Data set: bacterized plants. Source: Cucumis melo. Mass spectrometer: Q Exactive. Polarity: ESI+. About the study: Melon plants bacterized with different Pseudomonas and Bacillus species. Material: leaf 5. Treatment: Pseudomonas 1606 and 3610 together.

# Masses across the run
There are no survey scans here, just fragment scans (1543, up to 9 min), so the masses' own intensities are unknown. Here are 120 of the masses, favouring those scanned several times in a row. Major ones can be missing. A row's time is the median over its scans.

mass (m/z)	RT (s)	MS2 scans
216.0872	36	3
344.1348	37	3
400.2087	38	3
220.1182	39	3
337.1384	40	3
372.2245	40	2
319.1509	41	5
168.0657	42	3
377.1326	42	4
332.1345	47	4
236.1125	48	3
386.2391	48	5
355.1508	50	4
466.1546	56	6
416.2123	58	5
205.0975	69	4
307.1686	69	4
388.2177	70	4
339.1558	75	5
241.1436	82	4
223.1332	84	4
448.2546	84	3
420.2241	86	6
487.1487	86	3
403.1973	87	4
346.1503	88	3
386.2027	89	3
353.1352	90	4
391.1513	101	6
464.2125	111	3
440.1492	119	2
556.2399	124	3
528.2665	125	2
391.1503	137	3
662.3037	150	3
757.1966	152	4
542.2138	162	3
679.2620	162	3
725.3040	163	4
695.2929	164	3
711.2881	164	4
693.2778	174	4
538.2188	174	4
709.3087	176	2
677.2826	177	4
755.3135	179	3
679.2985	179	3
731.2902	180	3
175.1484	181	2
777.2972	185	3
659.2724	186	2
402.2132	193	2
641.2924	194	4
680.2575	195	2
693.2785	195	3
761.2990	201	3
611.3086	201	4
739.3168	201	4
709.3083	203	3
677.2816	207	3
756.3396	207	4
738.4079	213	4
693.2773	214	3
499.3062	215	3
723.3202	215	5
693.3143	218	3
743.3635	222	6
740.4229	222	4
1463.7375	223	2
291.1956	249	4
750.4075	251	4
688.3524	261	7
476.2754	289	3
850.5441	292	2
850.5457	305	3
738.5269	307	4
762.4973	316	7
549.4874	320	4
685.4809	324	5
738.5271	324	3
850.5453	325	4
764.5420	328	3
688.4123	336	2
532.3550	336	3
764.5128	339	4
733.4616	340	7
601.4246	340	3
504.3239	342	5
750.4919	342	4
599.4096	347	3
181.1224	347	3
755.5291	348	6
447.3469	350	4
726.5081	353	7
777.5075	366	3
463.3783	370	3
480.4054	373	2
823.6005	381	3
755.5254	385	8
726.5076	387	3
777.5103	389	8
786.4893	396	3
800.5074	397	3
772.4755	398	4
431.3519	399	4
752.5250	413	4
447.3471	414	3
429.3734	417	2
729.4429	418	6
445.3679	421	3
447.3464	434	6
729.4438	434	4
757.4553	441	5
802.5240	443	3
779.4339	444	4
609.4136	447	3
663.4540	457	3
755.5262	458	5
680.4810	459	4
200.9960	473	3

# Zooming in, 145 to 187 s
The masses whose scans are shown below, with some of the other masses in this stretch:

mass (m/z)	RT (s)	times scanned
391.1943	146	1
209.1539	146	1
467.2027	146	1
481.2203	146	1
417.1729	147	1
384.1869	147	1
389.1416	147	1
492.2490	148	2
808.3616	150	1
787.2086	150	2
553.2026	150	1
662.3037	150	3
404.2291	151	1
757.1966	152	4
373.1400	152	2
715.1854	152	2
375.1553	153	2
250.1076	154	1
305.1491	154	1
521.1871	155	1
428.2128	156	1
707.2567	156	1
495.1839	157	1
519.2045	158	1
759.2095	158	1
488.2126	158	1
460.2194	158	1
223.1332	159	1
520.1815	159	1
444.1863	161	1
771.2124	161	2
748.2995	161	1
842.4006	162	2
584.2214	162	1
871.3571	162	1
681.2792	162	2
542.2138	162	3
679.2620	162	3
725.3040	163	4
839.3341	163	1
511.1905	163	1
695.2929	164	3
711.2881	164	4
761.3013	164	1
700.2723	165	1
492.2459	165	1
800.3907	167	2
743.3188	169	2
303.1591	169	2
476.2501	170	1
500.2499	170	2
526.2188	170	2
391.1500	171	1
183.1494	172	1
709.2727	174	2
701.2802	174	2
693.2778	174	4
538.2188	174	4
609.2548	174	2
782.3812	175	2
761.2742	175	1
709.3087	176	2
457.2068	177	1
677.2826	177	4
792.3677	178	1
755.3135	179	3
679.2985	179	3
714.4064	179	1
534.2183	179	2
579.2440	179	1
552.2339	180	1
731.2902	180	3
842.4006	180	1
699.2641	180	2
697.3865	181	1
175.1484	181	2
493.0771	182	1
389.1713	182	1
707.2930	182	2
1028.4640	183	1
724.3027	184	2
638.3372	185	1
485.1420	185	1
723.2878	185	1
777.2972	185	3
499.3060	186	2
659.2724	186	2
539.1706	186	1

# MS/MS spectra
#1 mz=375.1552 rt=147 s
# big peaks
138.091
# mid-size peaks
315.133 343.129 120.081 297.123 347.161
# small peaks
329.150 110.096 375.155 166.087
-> C19H23N2O6+; most likely C19H22N2O6 as [M+H]+. No structure assigned. (p = 0.70).
Annotated peaks:
110.096 = C7H12N+
120.081 = C8H10N+
138.091 = C8H12NO+
166.087 = C9H12NO2+
297.123 = C17H17N2O3+
315.133 = C17H19N2O4+
329.150 = C18H21N2O4+
343.129 = C18H19N2O5+
347.161 = C18H23N2O5+
375.155 = precursor

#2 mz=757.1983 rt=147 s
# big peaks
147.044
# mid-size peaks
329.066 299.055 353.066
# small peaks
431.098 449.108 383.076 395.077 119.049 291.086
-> [M+H]+ of C36H36O18: Isoorientin 2''-[p-coumaroyl-(->6)-glucoside], O=C(C=Cc1ccc(O)cc1)OCC1OC(OC2C(c3c(O)cc4oc(-c5ccc(O)c(O)c5)cc(=O)c4c3O)OC(CO)C(O)C2O)C(O)C(O)C1O, or an isomer much like it. (p = 0.99). Likely class: Flavonoids.
Annotated peaks:
119.049 = C8H7O+
147.044 = C9H7O2+
291.086 = C15H15O6+
299.055 = C16H11O6+
329.066 = C17H13O7+
353.066 = C19H13O7+
383.076 = C20H15O8+
395.077 = C21H15O8+
431.098 = C21H19O10+
449.108 = C21H21O11+
Candidates for C36H36O18 [M+H]+, with the chance of each:
Isoorientin 2''-[p-coumaroyl-(->6)-glucoside], O=C(C=Cc1ccc(O)cc1)OCC1OC(OC2C(c3c(O)cc4oc(-c5ccc(O)c(O)c5)cc(=O)c4c3O)OC(CO)C(O)C2O)C(O)C(O)C1O, p=0.10
O=C(C=Cc1ccc(O)cc1)OCC1OC(Oc2cc3oc(-c4ccc(O)c(O)c4)cc(=O)c3c(O)c2C2OC(CO)C(O)C(O)C2O)C(O)C(O)C1O (in silico), p=0.07
not listed, p=0.83

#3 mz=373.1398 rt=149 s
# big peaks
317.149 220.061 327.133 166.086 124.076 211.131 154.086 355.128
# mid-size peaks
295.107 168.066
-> Best ion formula, uncertain: C19H21N2O6+. Another ion of the same compound would help confirm this. (p = 0.74).
Annotated peaks:
124.076 = C7H10NO+
154.086 = C8H12NO2+
166.086 = C9H12NO2+
168.066 = C8H10NO3+
220.061 = C11H10NO4+
295.107 = C17H15N2O3+
317.149 = C17H21N2O4+
327.133 = C18H19N2O4+
355.128 = C19H19N2O5+

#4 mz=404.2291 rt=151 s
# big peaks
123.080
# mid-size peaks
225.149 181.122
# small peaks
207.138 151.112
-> C19H34NO8+; most likely C19H30O8 as [M+NH4]+. No structure assigned. (p = 0.99).
Annotated peaks:
123.080 = C8H11O+
181.122 = C11H17O2+
207.138 = C13H19O2+
225.149 = C13H21O3+
Candidates for C19H30O8 [M+NH4]+, with the chance of each:
CC1=CC(=O)CC(C)(C)C1C1OC1C(C)OC1OC(CO)C(O)C(O)C1O (in silico), p=0.07
CC(=O)CCC1=C(C)C(=O)C(OC2OC(CO)C(O)C(O)C2O)CC1(C)C, p=0.06
not listed, p=0.87

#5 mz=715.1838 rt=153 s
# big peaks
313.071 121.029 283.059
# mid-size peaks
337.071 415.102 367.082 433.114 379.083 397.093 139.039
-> C34H35O17+; most likely C34H34O17 as [M+H]+. No structure assigned. (p = 0.99). Likely class: Flavonoids.
Annotated peaks:
121.029 = C7H5O2+
139.039 = C7H7O3+
283.059 = C16H11O5+
313.071 = C17H13O6+
337.071 = C19H13O6+
367.082 = C20H15O7+
397.093 = C21H17O8+
415.102 = C21H19O9+
433.114 = C21H21O10+
Candidates for C34H34O17 [M+H]+, with the chance of each:
O=C(OCC1OC(OC2C(c3c(O)cc4oc(-c5ccc(O)cc5)cc(=O)c4c3O)OC(CO)C(O)C2O)C(O)C(O)C1O)c1ccc(O)cc1 (in silico), p=0.15
O=C(OCC1OC(Oc2cc3oc(-c4ccc(O)cc4)cc(=O)c3c(O)c2C2OC(CO)C(O)C(O)C2O)C(O)C(O)C1O)c1ccc(O)cc1 (in silico), p=0.06
not listed, p=0.79

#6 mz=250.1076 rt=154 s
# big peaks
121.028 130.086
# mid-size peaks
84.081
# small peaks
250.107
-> C13H16NO4+; most likely C13H15NO4 as [M+H]+. No structure assigned. (p = 0.98).
Annotated peaks:
84.081 = C5H10N+
121.028 = C7H5O2+
130.086 = C6H12NO2+
250.107 = precursor
Candidates for C13H15NO4 [M+H]+, with the chance of each:
1-(4-hydroxybenzoyl)piperidine-2-carboxylic acid, O=C(O)C1CCCCN1C(=O)c1ccc(O)cc1, p=0.12
1-(4-hydroxybenzoyl)-2-methylpyrrolidine-2-carboxylic acid, CC1(C(=O)O)CCCN1C(=O)c1ccc(O)cc1, p=0.05
not listed, p=0.83

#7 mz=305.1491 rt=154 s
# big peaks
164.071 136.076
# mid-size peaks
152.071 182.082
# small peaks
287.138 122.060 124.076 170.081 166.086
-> Ion formula C16H21N2O4+; adduct and structure open. (p = 1.00). Likely class: Pyridines and derivatives.
Annotated peaks:
122.060 = C7H8NO+
124.076 = C7H10NO+
136.076 = C8H10NO+
152.071 = C8H10NO2+
164.071 = C9H10NO2+
166.086 = C9H12NO2+
170.081 = C8H12NO3+
182.082 = C9H12NO3+
287.138 = C16H19N2O3+

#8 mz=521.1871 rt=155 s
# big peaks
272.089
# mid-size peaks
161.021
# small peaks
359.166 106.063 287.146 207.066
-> Ion formula C26H30N2NaO8+; adduct and structure open. (p = 0.97).
Annotated peaks:
106.063 = C5H9NNa+
161.021 = C7H6NaO3+
272.089 = C13H15NNaO4+
359.166 = C24H23O3+

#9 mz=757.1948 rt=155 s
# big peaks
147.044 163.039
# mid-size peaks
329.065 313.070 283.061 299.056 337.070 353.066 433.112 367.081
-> C36H37O18+; most likely C36H36O18 as [M+H]+. No structure assigned. (p = 0.97). Likely class: Flavonoids.
Annotated peaks:
147.044 = C9H7O2+
163.039 = C9H7O3+
283.061 = C16H11O5+
299.056 = C16H11O6+
313.070 = C17H13O6+
329.065 = C17H13O7+
337.070 = C19H13O6+
353.066 = C19H13O7+
367.081 = C20H15O7+
433.112 = C21H21O10+

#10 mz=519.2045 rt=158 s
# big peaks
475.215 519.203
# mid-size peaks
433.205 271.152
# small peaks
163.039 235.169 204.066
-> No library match. Formula: undetermined. Mass differences fit CO2 to 475.215, C3H2O3 to 433.205.

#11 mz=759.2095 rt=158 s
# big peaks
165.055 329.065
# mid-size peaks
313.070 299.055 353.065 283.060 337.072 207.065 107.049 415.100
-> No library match. Ranked ion formulas (unconfirmed): C34H40NaO18+ 0.16. By mass alone: 107.049 C7H7O+.

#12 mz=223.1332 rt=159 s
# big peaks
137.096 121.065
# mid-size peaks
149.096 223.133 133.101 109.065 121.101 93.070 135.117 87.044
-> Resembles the [M+H]+ spectrum of Eremofortin B (CC(C)=C1CC2(C)C(=CC1=O)C1OC1C(O)C2C, m/z 249.1485); the precursor differs by -C2H2. Ion C13H19O3+, neutral C13H18O3. The formula is firmer than the structure.
Annotated peaks:
93.070 = C7H9+
109.065 = C7H9O+
121.065 = C8H9O+
121.101 = C9H13+
133.101 = C10H13+
135.117 = C10H15+
137.096 = C9H13O+
149.096 = C10H13O+
223.133 = precursor

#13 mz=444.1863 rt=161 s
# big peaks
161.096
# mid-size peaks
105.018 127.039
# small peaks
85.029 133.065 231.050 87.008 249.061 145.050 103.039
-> C20H30NO10+; most likely C20H26O10 as [M+NH4]+. No structure assigned. (p = 0.95).
Annotated peaks:
85.029 = C4H5O2+
87.008 = C3H3O3+
105.018 = C3H5O4+
127.039 = C6H7O3+
133.065 = C9H9O+
145.050 = C6H9O4+
161.096 = C11H13O+
231.050 = C9H11O7+
249.061 = C9H13O8+

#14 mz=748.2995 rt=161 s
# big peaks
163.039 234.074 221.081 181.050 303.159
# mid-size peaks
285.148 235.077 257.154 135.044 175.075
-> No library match. Formula: undetermined.

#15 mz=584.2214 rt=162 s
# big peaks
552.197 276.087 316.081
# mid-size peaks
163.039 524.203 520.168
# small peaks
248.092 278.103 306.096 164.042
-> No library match. Formula: undetermined.

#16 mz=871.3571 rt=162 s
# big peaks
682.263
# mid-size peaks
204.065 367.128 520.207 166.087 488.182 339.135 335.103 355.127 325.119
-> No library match. Formula: undetermined. By mass alone: 166.087 C9H12NO2+.

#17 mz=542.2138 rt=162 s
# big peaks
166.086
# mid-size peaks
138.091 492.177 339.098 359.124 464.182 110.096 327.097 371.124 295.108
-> C27H32N3O9+; most likely C27H31N3O9 as [M+H]+. No structure assigned. (p = 0.98).
Annotated peaks:
110.096 = C7H12N+
138.091 = C8H12NO+
166.086 = C9H12NO2+
295.108 = C17H15N2O3+
327.097 = C17H15N2O5+
339.098 = C18H15N2O5+
359.124 = C18H19N2O6+
371.124 = C19H19N2O6+
464.182 = C25H26N3O6+
492.177 = C26H26N3O7+

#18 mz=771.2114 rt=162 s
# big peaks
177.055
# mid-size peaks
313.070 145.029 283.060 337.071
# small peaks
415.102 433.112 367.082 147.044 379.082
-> Ion formula C37H39O18+; adduct and structure open. (p = 1.00). Likely class: Flavonoids.
Annotated peaks:
145.029 = C9H5O2+
147.044 = C9H7O2+
177.055 = C10H9O3+
283.060 = C16H11O5+
313.070 = C17H13O6+
337.071 = C19H13O6+
367.082 = C20H15O7+
379.082 = C21H15O7+
415.102 = C21H19O9+
433.112 = C21H21O10+

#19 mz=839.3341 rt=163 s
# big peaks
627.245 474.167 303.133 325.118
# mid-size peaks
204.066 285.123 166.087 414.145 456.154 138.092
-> C41H51N4O15+; most likely C41H50N4O15 as [M+H]+. No structure assigned. (p = 0.96). Likely class: Tetrapyrroles and derivatives.
Annotated peaks:
138.092 = C8H12NO+
166.087 = C9H12NO2+
204.066 = C11H10NO3+
285.123 = C16H17N2O3+
325.118 = C18H17N2O4+
414.145 = C24H20N3O4+
474.167 = C26H24N3O6+

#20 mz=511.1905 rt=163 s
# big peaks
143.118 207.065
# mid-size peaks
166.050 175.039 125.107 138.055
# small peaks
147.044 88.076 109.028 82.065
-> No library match. Ranked ion formulas (unconfirmed): C27H31N2O6S+ 0.47. By mass alone: 143.118 C7H15N2O+, 138.055 C7H8NO2+, 125.107 C7H13N2+, 109.028 C6H5O2+, 88.076 C4H10NO+.

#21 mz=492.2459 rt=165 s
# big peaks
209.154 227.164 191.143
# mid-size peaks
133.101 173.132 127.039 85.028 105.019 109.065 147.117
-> C22H38NO11+; most likely C22H34O11 as [M+NH4]+. No structure assigned. (p = 0.97).
Annotated peaks:
85.028 = C4H5O2+
105.019 = C3H5O4+
109.065 = C7H9O+
127.039 = C6H7O3+
133.101 = C10H13+
147.117 = C11H15+
173.132 = C13H17+
191.143 = C13H19O+
209.154 = C13H21O2+
227.164 = C13H23O3+

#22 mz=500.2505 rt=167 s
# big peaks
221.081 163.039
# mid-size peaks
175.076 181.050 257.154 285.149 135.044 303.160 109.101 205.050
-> C24H38NO10+; most likely C24H34O10 as [M+NH4]+. No structure assigned. (p = 0.98).
Annotated peaks:
109.101 = C8H13+
135.044 = C8H7O2+
163.039 = C9H7O3+
175.076 = C11H11O2+
181.050 = C9H9O4+
205.050 = C11H9O4+
221.081 = C12H13O4+
257.154 = C17H21O2+
303.160 = C18H23O4+

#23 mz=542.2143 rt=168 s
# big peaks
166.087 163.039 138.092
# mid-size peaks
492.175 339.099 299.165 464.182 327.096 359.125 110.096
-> C27H32N3O9+; most likely C27H31N3O9 as [M+H]+. No structure assigned. (p = 0.94).
Annotated peaks:
110.096 = C7H12N+
138.092 = C8H12NO+
163.039 = C9H7O3+
166.087 = C9H12NO2+
299.165 = C19H23O3+
327.096 = C14H17NO8+•
359.125 = C18H19N2O6+
464.182 = C25H26N3O6+
492.175 = C26H26N3O7+

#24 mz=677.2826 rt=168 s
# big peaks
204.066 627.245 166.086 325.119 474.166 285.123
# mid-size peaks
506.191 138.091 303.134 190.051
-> C35H41N4O10+; most likely C35H40N4O10 as [M+H]+. No structure assigned. (p = 0.98). Likely class: Tetrapyrroles and derivatives.
Annotated peaks:
138.091 = C8H12NO+
166.086 = C9H12NO2+
190.051 = C10H8NO3+
204.066 = C11H10NO3+
285.123 = C16H17N2O3+
303.134 = C16H19N2O4+
325.119 = C18H17N2O4+
474.166 = C26H24N3O6+
506.191 = C27H28N3O7+
627.245 = C34H35N4O8+

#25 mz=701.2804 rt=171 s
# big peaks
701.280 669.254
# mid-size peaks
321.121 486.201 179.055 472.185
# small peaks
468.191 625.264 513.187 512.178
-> C35H42N4NaO10+; most likely C35H42N4O10 as [M+Na]+. No structure assigned. (p = 0.95). Likely class: Tetrapyrroles and derivatives.
Annotated peaks:
179.055 = C6H11O6+
321.121 = C17H18N2NaO3+
472.185 = C25H27N3NaO5+
513.187 = C26H29N2O9+
625.264 = C33H38N4NaO7+
669.254 = C34H38N4NaO9+
701.280 = precursor
Candidates for C35H42N4O10 [M+Na]+, with the chance of each:
Hv-NCC-1, COC(=O)C1C(=O)c2c([nH]c(Cc3[nH]c(C=O)c(C)c3CCO)c2C)C1c1[nH]c(CC2NC(=O)C(C(O)CO)=C2C)c(C)c1CCC(=O)O, p=0.40
not listed, p=0.60

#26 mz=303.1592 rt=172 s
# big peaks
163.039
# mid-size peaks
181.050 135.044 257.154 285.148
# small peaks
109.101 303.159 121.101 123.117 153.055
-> Ion formula C18H23O4+; adduct and structure open. (p = 1.00).
Annotated peaks:
109.101 = C8H13+
121.101 = C9H13+
123.117 = C9H15+
135.044 = C8H7O2+
153.055 = C8H9O3+
163.039 = C9H7O3+
181.050 = C9H9O4+
257.154 = C17H21O2+
285.148 = C18H21O3+
303.159 = precursor

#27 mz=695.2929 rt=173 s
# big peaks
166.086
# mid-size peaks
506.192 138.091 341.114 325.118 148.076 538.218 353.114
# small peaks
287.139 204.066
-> C35H43N4O11+; most likely C35H42N4O11 as [M+H]+. No structure assigned. (p = 0.93). Likely class: Tetrapyrroles and derivatives.
Annotated peaks:
138.091 = C8H12NO+
148.076 = C9H10NO+
166.086 = C9H12NO2+
204.066 = C11H10NO3+
287.139 = C16H19N2O3+
325.118 = C18H17N2O4+
341.114 = C18H17N2O5+
353.114 = C19H17N2O5+
506.192 = C27H28N3O7+
538.218 = C28H32N3O8+

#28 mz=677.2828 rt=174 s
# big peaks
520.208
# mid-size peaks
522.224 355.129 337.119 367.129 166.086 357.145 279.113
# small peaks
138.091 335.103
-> C35H41N4O10+; most likely C35H40N4O10 as [M+H]+. No structure assigned. (p = 0.92). Likely class: Tetrapyrroles and derivatives.
Annotated peaks:
138.091 = C8H12NO+
166.086 = C9H12NO2+
279.113 = C17H15N2O2+
335.103 = C19H15N2O4+
337.119 = C19H17N2O4+
355.129 = C19H19N2O5+
357.145 = C19H21N2O5+
367.129 = C20H19N2O5+
520.208 = C28H30N3O7+
522.224 = C28H32N3O7+

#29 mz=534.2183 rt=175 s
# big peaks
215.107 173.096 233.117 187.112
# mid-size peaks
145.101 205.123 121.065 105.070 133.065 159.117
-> C23H36NO13+; most likely C23H32O13 as [M+NH4]+. No structure assigned. (p = 1.00).
Annotated peaks:
105.070 = C8H9+
121.065 = C8H9O+
133.065 = C9H9O+
145.101 = C11H13+
159.117 = C12H15+
173.096 = C12H13O+
187.112 = C13H15O+
205.123 = C13H17O2+
215.107 = C14H15O2+
233.117 = C14H17O3+

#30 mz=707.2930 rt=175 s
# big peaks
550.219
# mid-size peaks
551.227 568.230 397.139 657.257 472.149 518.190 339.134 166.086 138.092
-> C36H43N4O11+; most likely C36H42N4O11 as [M+H]+. No structure assigned. (p = 0.93).
Annotated peaks:
138.092 = C8H12NO+
166.086 = C9H12NO2+
339.134 = C19H19N2O4+
397.139 = C21H21N2O6+
472.149 = C26H22N3O6+
518.190 = C25H30N2O10+•
550.219 = C29H32N3O8+
551.227 = C31H35O9+
568.230 = C29H34N3O9+
657.257 = C35H37N4O9+

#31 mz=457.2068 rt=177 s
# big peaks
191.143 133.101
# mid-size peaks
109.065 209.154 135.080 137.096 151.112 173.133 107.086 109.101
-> Ion formula C22H33O10+; adduct and structure open. (p = 1.00). Likely class: Fatty Acyls.
Annotated peaks:
107.086 = C8H11+
109.065 = C7H9O+
109.101 = C8H13+
133.101 = C10H13+
135.080 = C9H11O+
137.096 = C9H13O+
151.112 = C10H15O+
173.133 = C13H17+
191.143 = C13H19O+
209.154 = C13H21O2+

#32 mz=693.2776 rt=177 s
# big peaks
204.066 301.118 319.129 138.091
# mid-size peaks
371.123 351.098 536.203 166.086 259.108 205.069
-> C35H41N4O11+; most likely C35H40N4O11 as [M+H]+. No structure assigned. (p = 0.92). Likely class: Tetrapyrroles and derivatives.
Annotated peaks:
138.091 = C8H12NO+
166.086 = C9H12NO2+
204.066 = C11H10NO3+
259.108 = C14H15N2O3+
301.118 = C16H17N2O4+
319.129 = C16H19N2O5+
351.098 = C19H15N2O5+
371.123 = C16H21NO9+•
536.203 = C28H30N3O8+

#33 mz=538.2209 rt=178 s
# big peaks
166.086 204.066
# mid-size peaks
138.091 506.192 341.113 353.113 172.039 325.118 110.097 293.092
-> C28H32N3O8+; most likely C28H31N3O8 as [M+H]+. No structure assigned. (p = 0.94).
Annotated peaks:
110.097 = C7H12N+
138.091 = C8H12NO+
166.086 = C9H12NO2+
172.039 = C10H6NO2+
204.066 = C11H10NO3+
293.092 = C17H13N2O3+
325.118 = C18H17N2O4+
341.113 = C18H17N2O5+
353.113 = C19H17N2O5+
506.192 = C27H28N3O7+

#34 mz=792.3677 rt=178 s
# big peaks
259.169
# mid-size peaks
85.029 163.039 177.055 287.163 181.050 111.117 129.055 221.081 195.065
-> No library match. Formula: undetermined. By mass alone: 129.055 C6H9O3+, 111.117 C8H15+, 85.029 C4H5O2+.

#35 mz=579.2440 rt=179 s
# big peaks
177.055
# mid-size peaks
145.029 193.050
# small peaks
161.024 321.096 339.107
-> Ion formula C29H39O12+; adduct and structure open. (p = 0.96).
Annotated peaks:
145.029 = C9H5O2+
161.024 = C9H5O3+
177.055 = C10H9O3+
193.050 = C10H9O4+

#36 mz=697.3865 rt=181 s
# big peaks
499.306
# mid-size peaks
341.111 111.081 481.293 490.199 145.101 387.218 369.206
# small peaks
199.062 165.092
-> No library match. Formula: undetermined. By mass alone: 165.092 C10H13O2+, 145.101 C11H13+, 111.081 C7H11O+.

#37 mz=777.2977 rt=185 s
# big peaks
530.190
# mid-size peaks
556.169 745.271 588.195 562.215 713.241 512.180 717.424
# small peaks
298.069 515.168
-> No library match. Formula: undetermined. Mass differences fit CH4O to 745.271.

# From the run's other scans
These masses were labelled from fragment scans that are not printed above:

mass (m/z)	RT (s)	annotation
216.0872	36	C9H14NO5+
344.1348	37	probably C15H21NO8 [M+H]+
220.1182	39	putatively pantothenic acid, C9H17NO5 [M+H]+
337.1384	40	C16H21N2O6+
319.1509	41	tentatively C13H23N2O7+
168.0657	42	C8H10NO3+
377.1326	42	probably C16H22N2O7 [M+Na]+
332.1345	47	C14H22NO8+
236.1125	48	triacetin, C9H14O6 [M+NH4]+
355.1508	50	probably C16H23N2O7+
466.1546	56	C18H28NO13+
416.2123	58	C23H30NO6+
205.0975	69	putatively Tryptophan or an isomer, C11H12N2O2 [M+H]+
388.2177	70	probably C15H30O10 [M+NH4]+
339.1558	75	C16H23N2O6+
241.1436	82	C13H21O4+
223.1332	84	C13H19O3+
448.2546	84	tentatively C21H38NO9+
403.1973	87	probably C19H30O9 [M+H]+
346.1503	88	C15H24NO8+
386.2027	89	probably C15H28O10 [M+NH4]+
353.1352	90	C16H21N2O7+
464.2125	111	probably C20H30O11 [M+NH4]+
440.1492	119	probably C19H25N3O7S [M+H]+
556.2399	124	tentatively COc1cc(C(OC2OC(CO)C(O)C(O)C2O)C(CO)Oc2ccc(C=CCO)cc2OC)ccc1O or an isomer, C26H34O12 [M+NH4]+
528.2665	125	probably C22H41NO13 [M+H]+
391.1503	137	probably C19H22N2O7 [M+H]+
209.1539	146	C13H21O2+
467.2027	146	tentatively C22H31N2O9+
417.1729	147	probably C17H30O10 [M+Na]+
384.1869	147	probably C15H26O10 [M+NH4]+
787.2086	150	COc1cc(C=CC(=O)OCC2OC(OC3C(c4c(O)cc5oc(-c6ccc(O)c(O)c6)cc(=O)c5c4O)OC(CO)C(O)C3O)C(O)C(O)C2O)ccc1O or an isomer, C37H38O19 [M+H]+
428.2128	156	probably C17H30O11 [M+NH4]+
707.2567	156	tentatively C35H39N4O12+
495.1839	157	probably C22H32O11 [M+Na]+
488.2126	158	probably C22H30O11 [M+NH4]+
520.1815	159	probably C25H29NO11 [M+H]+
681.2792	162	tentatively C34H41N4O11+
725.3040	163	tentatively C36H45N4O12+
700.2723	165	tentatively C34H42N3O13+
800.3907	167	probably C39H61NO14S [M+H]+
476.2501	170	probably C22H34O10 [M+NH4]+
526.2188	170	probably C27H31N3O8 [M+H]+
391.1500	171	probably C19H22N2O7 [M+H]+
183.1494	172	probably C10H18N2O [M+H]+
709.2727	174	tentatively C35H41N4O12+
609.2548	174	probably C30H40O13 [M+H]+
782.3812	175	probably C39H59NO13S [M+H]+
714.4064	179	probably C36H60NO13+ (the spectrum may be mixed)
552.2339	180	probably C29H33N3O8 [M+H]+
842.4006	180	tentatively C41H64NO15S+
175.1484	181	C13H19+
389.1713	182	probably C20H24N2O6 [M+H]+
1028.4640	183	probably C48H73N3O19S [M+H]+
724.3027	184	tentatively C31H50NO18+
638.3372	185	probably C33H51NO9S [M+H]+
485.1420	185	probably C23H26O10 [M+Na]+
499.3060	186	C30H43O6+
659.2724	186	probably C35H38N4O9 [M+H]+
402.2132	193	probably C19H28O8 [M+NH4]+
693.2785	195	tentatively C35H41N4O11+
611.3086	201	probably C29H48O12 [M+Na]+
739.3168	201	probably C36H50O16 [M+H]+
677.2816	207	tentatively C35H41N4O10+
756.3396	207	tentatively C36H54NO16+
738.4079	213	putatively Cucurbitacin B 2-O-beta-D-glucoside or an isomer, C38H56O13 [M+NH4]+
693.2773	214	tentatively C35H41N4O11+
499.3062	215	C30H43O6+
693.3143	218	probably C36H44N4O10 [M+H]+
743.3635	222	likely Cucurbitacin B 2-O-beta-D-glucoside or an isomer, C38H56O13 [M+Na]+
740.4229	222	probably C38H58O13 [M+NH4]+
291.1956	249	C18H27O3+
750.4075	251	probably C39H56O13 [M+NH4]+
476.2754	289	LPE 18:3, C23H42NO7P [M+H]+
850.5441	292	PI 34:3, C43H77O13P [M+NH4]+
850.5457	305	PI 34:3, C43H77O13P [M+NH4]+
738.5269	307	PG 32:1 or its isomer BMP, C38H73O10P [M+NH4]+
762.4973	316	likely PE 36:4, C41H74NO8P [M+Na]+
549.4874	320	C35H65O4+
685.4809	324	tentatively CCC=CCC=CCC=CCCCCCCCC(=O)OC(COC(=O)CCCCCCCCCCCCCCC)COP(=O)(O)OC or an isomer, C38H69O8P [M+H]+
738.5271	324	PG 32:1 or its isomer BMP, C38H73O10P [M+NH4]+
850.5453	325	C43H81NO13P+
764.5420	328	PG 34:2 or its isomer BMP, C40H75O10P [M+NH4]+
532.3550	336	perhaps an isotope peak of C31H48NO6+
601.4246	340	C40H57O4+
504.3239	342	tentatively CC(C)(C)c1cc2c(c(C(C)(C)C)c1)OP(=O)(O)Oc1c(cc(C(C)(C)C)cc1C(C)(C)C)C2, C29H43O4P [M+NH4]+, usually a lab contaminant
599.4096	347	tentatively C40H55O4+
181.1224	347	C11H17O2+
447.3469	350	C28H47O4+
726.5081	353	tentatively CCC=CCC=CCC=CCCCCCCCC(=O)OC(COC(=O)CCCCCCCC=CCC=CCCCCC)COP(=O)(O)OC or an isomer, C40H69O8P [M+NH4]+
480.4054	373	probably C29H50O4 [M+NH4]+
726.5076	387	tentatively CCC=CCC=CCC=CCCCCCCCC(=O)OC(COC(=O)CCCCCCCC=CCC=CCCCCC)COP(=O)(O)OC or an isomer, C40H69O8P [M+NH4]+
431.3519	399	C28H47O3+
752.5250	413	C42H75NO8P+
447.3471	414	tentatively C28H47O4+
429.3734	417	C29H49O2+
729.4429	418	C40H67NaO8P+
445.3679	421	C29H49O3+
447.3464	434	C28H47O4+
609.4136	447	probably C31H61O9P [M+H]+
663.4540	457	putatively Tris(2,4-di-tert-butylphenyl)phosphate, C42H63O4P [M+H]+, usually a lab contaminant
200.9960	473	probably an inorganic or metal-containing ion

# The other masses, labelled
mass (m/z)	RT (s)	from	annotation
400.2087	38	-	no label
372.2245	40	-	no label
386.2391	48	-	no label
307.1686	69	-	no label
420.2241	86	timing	probably [M+NH4]+ of the molecule that gives 403.1973 (C19H30O9)
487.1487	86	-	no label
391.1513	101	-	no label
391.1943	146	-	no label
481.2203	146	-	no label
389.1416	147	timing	probably [M+Na]+ of the molecule that gives 384.1869 (C15H26O10)
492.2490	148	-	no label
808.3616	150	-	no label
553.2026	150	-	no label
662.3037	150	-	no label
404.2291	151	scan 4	probably C19H30O8 [M+NH4]+
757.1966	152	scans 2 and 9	Isoorientin 2''-[p-coumaroyl-(->6)-glucoside] or an isomer, C36H36O18 [M+H]+
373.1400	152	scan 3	tentatively C19H21N2O6+
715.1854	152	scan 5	probably C34H34O17 [M+H]+
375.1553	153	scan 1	probably C19H22N2O6 [M+H]+
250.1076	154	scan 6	probably C13H15NO4 [M+H]+
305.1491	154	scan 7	C16H21N2O4+
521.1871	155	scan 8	C26H30N2NaO8+
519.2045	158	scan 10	no label
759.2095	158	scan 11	no label
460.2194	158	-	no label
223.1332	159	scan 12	probably C13H18O3 [M+H]+
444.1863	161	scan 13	probably C20H26O10 [M+NH4]+
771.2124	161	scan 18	C37H39O18+
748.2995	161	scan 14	no label
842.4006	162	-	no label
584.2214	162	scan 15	no label
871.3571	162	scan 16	no label
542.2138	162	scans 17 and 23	probably C27H31N3O9 [M+H]+
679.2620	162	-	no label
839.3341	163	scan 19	probably C41H50N4O15 [M+H]+
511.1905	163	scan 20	no label
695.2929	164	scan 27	probably C35H42N4O11 [M+H]+
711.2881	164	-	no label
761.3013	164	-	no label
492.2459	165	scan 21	probably C22H34O11 [M+NH4]+
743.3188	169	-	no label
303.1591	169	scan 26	C18H23O4+
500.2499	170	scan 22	probably C24H34O10 [M+NH4]+
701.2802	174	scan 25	probably C35H42N4O10 [M+Na]+
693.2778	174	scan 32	probably C35H40N4O11 [M+H]+
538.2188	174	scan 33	probably C28H31N3O8 [M+H]+
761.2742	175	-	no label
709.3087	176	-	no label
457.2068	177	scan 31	C22H33O10+
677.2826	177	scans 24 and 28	probably C35H40N4O10 [M+H]+
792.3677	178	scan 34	no label
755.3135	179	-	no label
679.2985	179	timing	probably [M+H]+ of the molecule that gives 701.2802 (C35H42N4O10)
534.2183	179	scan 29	probably C23H32O13 [M+NH4]+
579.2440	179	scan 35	C29H39O12+
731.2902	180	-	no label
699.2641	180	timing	probably [M+Na]+ of the molecule that gives 677.2826 (C35H40N4O10)
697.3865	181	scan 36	no label
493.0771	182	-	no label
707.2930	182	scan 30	probably C36H42N4O11 [M+H]+
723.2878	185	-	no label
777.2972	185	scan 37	no label
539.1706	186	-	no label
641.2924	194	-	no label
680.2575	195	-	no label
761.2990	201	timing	probably [M+Na]+ of the molecule that gives 739.3168 (C36H50O16)
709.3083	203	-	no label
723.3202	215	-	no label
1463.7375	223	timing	probably [2M+Na]+ of the molecule that gives 743.3635 (likely Cucurbitacin B 2-O-beta-D-glucoside or an isomer)
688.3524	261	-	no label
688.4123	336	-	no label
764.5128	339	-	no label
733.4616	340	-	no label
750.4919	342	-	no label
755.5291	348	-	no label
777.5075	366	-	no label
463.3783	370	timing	probably [M+H]+ of the molecule that gives 480.4054 (C29H50O4)
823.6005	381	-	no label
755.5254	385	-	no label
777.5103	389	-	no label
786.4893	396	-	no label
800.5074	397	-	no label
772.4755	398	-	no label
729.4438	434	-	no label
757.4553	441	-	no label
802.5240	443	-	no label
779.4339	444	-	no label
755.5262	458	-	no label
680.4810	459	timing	probably [M+NH4]+ of the molecule that gives 663.4540 (putatively Tris(2,4-di-tert-butylphenyl)phosphate), usually a lab contaminant

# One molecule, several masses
- At 87 s, 2 masses probably come from one molecule, C19H30O9: 403.1973 [M+H]+ and 420.2241 [M+NH4]+.
- At 147 s, 2 masses probably come from one molecule, C15H26O10: 384.1869 [M+NH4]+ and 389.1416 [M+Na]+.
- At 174 s, 2 masses probably come from one molecule, C35H42N4O10: 701.2802 [M+Na]+ and 679.2985 [M+H]+.
- At 177 s, 2 masses probably come from one molecule, C35H40N4O10: 677.2826 [M+H]+ and 699.2641 [M+Na]+.
- At 201 s, 2 masses probably come from one molecule, C36H50O16: 739.3168 [M+H]+ and 761.2990 [M+Na]+.
- At 222 s, 2 masses probably come from one molecule, likely Cucurbitacin B 2-O-beta-D-glucoside or an isomer (C38H56O13): 743.3635 [M+Na]+ and 1463.7375 [2M+Na]+.
- At 373 s, 2 masses probably come from one molecule, C29H50O4: 480.4054 [M+NH4]+ and 463.3783 [M+H]+.
- At 457 s, 2 masses probably come from one molecule, putatively Tris(2,4-di-tert-butylphenyl)phosphate (C42H63O4P), usually a lab contaminant: 663.4540 [M+H]+ and 680.4810 [M+NH4]+.